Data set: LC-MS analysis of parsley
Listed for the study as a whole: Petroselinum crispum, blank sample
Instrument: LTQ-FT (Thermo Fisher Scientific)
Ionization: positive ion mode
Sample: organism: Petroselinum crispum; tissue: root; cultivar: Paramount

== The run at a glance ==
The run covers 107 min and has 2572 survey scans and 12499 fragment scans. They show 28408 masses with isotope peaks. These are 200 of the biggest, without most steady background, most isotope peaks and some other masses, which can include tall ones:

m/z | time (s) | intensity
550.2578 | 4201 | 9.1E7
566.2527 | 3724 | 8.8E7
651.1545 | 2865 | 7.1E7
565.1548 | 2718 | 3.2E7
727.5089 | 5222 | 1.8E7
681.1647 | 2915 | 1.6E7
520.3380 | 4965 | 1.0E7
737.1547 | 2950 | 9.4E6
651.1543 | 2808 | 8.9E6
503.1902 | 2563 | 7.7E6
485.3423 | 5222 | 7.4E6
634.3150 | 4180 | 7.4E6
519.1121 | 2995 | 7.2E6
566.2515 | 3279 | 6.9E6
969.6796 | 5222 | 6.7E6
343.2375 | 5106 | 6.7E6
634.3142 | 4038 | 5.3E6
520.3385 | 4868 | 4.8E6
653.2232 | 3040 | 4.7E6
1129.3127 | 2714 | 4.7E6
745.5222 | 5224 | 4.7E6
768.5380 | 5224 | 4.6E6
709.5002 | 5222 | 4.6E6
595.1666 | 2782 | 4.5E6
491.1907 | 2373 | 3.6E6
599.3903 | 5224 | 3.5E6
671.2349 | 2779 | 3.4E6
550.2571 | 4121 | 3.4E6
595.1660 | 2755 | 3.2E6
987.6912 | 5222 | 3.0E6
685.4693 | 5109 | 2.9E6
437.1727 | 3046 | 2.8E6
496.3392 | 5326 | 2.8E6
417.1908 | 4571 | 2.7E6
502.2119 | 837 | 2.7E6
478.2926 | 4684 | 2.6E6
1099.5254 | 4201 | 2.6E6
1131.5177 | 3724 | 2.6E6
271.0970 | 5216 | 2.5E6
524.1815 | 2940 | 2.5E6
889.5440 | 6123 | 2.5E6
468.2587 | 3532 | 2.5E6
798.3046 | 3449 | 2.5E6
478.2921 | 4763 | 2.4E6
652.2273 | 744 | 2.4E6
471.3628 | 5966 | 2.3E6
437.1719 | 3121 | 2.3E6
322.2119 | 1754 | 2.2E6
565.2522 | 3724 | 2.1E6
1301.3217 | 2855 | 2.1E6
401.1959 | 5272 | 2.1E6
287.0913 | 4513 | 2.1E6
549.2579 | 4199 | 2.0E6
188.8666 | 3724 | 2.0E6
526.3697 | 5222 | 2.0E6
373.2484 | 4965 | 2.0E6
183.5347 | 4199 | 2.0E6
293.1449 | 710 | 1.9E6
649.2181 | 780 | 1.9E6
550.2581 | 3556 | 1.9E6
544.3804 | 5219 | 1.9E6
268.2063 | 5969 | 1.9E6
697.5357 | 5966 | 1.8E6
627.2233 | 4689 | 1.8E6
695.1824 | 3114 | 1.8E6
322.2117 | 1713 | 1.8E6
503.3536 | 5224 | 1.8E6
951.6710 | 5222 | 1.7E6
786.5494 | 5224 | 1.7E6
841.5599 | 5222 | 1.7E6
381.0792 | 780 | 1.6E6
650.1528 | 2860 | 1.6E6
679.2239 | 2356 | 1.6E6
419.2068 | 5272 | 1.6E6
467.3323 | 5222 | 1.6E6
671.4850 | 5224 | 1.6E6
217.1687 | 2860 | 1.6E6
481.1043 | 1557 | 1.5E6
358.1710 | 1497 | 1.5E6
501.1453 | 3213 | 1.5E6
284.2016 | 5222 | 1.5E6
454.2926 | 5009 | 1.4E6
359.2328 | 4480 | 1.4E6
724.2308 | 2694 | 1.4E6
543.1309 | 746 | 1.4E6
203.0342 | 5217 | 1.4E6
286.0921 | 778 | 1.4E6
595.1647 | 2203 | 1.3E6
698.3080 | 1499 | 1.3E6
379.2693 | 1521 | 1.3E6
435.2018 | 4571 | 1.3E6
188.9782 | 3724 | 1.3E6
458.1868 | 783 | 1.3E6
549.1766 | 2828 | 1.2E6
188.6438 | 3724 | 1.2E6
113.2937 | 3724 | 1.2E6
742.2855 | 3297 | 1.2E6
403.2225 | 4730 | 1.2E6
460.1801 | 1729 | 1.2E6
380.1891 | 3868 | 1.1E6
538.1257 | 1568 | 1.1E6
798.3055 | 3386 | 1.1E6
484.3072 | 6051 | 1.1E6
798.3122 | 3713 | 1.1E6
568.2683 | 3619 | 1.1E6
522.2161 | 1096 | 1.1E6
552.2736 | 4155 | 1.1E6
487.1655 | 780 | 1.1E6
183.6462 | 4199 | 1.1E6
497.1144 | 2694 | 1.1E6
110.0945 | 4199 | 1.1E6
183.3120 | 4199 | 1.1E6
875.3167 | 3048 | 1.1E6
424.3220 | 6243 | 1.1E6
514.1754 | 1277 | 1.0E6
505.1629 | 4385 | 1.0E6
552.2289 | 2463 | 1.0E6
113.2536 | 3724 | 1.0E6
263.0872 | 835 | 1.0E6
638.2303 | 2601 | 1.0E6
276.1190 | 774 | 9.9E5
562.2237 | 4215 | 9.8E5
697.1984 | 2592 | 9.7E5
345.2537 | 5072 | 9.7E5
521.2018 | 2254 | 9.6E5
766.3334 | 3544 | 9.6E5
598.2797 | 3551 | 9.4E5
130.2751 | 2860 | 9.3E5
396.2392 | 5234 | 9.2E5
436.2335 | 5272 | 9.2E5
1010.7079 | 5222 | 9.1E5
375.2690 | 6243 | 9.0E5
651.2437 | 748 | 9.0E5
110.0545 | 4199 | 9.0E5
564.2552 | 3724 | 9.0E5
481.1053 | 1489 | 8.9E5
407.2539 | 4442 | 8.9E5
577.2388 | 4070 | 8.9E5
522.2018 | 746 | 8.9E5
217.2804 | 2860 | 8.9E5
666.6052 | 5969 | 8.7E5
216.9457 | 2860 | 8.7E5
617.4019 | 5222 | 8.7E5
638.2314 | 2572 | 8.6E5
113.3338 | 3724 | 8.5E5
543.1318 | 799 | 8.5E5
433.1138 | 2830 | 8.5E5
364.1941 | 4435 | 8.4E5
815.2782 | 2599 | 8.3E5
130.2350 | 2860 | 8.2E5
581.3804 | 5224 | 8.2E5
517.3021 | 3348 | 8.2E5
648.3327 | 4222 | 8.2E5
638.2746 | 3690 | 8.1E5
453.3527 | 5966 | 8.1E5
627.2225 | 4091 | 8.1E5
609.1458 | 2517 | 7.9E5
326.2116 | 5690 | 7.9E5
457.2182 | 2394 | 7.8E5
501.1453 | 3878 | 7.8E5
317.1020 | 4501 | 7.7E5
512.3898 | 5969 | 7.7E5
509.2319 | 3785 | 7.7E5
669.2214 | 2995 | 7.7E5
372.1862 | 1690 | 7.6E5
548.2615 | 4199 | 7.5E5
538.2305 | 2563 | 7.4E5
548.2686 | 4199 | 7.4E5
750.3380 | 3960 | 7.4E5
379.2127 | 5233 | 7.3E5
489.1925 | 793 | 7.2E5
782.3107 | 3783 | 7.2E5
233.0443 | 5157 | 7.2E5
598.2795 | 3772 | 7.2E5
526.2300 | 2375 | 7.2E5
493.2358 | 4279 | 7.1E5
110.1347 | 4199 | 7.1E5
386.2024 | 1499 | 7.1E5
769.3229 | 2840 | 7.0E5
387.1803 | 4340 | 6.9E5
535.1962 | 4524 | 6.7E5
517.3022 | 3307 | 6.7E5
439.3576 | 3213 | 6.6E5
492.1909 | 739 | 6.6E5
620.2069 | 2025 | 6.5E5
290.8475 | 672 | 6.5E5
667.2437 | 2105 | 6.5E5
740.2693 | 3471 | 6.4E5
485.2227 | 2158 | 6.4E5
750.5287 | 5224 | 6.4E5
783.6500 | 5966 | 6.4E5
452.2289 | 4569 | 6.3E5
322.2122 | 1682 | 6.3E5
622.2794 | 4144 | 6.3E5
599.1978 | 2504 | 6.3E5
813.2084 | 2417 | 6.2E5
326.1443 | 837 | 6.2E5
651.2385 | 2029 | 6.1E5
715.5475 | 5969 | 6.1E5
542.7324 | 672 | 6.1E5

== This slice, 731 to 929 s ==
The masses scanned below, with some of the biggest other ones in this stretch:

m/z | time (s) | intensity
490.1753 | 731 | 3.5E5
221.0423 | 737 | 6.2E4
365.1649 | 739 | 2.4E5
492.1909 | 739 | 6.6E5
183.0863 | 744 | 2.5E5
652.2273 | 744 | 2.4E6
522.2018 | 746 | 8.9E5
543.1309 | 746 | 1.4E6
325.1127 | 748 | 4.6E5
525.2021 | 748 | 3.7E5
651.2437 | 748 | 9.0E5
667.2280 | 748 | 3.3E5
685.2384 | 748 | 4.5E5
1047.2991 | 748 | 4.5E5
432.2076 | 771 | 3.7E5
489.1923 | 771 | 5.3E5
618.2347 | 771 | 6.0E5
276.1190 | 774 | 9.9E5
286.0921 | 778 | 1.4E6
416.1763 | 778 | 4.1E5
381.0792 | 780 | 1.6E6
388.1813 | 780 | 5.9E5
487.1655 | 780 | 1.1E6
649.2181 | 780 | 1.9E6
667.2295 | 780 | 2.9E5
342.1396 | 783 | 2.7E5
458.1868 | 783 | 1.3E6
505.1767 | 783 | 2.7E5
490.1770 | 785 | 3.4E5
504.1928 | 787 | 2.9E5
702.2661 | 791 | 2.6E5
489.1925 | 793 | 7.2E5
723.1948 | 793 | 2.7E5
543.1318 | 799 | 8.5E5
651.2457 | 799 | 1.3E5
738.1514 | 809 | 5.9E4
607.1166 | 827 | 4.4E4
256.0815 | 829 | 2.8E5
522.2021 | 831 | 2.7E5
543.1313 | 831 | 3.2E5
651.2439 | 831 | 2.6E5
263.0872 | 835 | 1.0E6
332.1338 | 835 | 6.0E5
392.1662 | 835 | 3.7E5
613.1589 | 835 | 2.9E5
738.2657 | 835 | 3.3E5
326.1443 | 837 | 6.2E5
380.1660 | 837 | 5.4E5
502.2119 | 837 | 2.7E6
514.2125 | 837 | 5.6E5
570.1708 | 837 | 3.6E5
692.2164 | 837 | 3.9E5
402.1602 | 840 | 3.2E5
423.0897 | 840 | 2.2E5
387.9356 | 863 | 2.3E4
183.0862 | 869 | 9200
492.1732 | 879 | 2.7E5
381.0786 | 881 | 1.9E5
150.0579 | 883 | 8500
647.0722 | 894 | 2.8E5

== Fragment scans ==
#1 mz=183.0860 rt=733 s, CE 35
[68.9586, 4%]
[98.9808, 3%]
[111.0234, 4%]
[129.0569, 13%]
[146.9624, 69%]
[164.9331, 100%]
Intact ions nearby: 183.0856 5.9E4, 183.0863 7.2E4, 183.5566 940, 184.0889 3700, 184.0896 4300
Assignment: Best ion formula, uncertain: C6H15O6+. Much of the strong signal is not assigned to this ion.

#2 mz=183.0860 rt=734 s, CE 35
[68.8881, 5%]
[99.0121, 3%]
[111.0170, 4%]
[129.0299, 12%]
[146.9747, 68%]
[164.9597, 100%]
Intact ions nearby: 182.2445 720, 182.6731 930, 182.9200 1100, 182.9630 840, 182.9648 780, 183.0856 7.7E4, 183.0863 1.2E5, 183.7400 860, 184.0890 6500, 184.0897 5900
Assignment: Best ion formula, uncertain: C6H15O6+. A better scan would help confirm this. Much of the strong signal is not assigned to this ion.

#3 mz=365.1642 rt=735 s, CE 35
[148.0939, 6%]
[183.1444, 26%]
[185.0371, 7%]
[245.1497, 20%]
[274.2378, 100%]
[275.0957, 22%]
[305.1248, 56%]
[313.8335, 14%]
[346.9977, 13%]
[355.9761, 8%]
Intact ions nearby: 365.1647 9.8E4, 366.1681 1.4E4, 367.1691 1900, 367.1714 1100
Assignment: Best ion formula, uncertain: C12H29O12+. Another ion of the same compound would help confirm this. Much of the strong signal is not assigned to this ion.

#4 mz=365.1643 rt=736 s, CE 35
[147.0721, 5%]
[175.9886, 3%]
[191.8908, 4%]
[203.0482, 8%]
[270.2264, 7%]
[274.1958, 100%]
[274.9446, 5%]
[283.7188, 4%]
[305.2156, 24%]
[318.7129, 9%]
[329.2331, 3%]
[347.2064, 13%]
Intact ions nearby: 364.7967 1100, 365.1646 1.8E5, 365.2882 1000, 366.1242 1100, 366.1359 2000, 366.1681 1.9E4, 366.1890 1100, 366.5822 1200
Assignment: Best ion formula, uncertain: C12H29O12+. Another ion of the same compound would help confirm this. Much of the strong signal is not assigned to this ion.

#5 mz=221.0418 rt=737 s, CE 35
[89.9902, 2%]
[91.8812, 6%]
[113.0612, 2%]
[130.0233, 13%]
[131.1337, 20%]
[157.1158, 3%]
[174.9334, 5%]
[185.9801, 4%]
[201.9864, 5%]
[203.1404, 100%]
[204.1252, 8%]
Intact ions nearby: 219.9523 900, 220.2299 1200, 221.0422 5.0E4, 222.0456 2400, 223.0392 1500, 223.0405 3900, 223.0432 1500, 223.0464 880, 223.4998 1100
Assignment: Best ion formula, uncertain: C6H14KO6+. Another ion of the same compound would help confirm this. Much of the strong signal is not assigned to this ion.

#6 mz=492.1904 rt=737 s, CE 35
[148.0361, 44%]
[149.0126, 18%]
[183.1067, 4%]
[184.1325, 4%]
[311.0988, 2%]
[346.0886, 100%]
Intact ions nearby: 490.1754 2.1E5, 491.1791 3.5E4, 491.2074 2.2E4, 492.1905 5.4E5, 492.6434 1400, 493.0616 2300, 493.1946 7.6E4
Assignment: Formula candidates: C21H36NO8P2+ 0.41.

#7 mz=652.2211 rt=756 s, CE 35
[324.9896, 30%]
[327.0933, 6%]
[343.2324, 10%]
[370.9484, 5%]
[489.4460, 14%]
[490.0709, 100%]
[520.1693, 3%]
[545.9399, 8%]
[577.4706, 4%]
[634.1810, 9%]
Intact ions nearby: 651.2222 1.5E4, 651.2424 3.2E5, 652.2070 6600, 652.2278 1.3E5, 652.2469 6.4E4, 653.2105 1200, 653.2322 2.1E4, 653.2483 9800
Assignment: Formula candidates: C28H39NNaO15+ 0.13.

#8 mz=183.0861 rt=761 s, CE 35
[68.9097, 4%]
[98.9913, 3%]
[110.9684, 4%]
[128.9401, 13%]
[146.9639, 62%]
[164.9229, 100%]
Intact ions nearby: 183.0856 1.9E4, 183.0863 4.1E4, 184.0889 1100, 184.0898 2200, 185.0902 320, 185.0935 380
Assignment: Best ion formula, uncertain: C6H15O6+. A better scan would help confirm this. Much of the strong signal is not assigned to this ion.

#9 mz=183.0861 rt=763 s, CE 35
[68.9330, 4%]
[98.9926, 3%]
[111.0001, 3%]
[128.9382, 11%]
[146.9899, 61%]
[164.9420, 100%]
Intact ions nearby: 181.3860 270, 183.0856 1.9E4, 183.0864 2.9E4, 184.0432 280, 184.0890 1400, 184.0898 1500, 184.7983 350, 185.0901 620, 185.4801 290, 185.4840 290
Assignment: Best ion formula, uncertain: C6H15O6+. Much of the strong signal is not assigned to this ion.

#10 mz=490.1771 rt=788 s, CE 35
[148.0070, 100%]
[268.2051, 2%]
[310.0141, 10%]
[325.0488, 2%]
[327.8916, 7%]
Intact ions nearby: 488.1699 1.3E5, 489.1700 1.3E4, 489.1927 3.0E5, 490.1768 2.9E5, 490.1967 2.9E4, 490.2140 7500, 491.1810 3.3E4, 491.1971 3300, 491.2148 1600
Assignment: Formula candidates: C25H27F3N3O2S+ 0.55. If right, neutral C25H26F3N3O2S, [M+H]+.

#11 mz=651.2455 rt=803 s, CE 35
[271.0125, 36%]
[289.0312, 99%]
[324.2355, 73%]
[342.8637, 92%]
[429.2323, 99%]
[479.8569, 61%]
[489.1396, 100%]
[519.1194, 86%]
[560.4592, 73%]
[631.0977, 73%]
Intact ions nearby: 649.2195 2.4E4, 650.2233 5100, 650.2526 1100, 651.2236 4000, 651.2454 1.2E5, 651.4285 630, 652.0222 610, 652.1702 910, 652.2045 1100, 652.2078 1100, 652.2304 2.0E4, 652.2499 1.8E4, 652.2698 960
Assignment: [M+NH4]+ of C23H39NO19; a weak lead is Glycan 3'-Sialyllactose, CC(=O)NC1C(O)CC(OC2C(O)C(CO)OC(OC3C(CO)OC(O)C(O)C3O)C2O)(C(=O)O)OC1C(O)C(O)CO or something close to it.

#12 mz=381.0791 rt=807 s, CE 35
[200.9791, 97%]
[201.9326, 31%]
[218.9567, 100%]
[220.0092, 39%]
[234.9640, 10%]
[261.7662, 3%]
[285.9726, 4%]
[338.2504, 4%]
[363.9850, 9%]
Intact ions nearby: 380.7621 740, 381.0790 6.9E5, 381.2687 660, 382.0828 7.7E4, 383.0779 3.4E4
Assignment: Likely inorganic or metal-containing ion. (p = 0.65)

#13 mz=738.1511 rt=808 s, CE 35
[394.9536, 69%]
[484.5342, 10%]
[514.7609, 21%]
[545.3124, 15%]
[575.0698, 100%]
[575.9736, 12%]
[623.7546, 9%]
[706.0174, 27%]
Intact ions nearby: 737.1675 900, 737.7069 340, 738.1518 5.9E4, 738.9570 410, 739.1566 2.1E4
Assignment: Formula candidates: C31H32NO20+ 0.25.

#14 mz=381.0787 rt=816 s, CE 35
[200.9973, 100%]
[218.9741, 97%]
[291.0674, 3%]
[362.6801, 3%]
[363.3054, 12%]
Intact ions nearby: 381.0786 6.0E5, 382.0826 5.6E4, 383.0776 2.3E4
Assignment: Formula candidates: C13H21N2O7S2+ 0.65. If right, neutral C13H20N2O7S2, [M+H]+.

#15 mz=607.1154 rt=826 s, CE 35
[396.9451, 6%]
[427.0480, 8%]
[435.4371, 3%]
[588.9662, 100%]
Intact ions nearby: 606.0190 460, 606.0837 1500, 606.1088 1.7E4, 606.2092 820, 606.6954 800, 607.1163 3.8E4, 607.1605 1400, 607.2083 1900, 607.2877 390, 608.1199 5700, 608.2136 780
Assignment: Likely inorganic or metal-containing ion. (p = 0.65)

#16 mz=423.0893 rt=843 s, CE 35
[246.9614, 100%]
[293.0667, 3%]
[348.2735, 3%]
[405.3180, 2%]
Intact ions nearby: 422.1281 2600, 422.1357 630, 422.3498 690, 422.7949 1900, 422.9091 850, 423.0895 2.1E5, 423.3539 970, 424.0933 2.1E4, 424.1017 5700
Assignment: Formula candidates: C15H23N2O8S2+ 0.21.

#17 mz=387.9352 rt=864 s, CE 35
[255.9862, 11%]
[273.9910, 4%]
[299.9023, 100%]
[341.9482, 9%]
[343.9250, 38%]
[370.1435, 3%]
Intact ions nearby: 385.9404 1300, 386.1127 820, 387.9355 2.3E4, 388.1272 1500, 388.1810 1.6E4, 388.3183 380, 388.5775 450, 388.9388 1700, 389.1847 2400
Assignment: Likely inorganic or metal-containing ion. (p = 0.65)

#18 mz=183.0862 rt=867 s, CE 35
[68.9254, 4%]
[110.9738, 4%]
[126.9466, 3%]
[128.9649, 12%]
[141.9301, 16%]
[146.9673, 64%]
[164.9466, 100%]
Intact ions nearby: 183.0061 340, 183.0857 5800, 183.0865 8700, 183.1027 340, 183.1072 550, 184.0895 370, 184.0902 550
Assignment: Best ion formula, uncertain: C6H15O6+. Much of the strong signal is not assigned to this ion.

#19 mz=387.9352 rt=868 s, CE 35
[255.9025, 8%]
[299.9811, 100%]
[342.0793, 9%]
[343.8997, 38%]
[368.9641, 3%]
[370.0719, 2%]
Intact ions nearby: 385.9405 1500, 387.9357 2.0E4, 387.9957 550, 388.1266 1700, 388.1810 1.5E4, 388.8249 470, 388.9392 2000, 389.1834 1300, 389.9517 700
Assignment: Likely inorganic or metal-containing ion. (p = 0.65) The spectrum may be mixed.

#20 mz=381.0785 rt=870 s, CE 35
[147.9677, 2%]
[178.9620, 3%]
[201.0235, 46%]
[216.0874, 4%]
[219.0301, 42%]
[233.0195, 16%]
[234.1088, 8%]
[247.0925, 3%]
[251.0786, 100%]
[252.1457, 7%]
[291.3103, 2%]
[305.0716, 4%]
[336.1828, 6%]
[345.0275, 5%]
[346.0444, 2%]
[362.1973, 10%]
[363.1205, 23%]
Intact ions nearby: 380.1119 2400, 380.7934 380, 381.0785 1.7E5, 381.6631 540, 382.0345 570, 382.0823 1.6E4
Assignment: Formula candidates: C13H21N2O7S2+ 0.37.

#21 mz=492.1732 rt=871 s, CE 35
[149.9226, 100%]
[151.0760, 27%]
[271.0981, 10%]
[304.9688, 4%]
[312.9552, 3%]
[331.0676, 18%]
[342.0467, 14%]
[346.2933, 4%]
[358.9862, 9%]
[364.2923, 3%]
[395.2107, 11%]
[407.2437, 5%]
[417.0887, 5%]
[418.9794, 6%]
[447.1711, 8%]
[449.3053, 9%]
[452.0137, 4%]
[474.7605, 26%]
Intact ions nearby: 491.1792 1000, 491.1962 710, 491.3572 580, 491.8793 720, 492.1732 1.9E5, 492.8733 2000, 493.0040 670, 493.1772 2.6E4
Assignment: Formula candidates: C20H35N3O5PS2+ 0.20.

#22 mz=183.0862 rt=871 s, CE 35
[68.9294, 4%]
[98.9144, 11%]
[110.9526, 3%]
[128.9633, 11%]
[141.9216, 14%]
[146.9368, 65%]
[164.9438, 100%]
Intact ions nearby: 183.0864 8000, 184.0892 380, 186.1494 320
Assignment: Best ion formula, uncertain: C6H15O6+. A better scan would help confirm this. Much of the strong signal is not assigned to this ion.

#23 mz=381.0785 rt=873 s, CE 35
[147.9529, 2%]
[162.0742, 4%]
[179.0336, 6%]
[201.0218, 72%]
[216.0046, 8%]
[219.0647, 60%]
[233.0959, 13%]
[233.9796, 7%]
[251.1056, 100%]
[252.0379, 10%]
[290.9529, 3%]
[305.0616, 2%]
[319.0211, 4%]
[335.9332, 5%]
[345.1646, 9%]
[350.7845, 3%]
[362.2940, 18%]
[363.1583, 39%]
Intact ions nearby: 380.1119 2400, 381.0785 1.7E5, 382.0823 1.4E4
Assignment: Formula candidates: C13H21N2O7S2+ 0.36.

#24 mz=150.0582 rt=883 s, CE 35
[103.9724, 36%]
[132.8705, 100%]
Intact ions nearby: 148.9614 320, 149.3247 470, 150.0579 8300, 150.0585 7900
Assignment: Best ion formula, uncertain: C5H12NO2S+. Much of the strong signal is not assigned to this ion. The spectrum may be mixed.

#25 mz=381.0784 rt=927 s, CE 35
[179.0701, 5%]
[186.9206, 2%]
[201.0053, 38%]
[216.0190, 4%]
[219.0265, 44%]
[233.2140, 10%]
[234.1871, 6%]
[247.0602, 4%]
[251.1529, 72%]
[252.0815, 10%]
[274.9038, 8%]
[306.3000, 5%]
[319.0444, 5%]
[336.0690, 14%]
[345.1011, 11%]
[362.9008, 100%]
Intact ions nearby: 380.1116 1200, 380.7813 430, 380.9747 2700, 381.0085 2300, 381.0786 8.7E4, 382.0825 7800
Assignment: Losses from the precursor: HCl to 345.1011, C6H10O5 to 219.0265.

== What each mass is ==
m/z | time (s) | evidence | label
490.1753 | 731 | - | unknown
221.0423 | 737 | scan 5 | tentatively C6H14KO6+ (the spectrum may be mixed)
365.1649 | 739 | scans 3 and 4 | tentatively C12H29O12+ (the spectrum may be mixed)
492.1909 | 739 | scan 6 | unknown
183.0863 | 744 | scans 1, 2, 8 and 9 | tentatively C6H15O6+ (the spectrum may be mixed)
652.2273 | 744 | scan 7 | unknown
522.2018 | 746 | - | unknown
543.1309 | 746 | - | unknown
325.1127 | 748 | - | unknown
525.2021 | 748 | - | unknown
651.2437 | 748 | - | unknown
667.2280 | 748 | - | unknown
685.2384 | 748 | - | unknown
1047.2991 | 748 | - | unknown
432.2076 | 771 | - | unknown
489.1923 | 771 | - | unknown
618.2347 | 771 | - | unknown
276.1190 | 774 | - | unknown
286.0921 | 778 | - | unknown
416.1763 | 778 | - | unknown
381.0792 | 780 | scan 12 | probably an inorganic or metal-containing ion
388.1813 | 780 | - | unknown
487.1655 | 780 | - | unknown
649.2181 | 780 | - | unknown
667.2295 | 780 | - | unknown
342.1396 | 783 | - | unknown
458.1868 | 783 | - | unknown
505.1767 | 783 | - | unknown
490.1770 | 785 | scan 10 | unknown
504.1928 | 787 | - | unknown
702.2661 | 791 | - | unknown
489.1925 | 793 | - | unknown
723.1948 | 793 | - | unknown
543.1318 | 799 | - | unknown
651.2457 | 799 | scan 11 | tentatively Glycan 3'-Sialyllactose or an isomer, C23H39NO19 [M+NH4]+
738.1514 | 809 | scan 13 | unknown
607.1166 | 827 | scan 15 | probably an inorganic or metal-containing ion
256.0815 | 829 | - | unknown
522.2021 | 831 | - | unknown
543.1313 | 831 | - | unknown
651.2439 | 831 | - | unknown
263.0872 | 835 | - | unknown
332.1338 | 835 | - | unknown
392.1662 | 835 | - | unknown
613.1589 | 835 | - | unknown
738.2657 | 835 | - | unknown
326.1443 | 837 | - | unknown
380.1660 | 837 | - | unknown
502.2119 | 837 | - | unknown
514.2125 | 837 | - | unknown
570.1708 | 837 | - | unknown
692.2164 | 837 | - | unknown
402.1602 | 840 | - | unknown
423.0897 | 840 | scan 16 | unknown
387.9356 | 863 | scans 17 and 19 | probably an inorganic or metal-containing ion
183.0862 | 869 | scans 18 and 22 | tentatively C6H15O6+ (the spectrum may be mixed)
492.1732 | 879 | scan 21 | unknown
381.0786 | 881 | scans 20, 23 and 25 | unknown
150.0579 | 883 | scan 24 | tentatively C5H12NO2S+ (the spectrum may be mixed)
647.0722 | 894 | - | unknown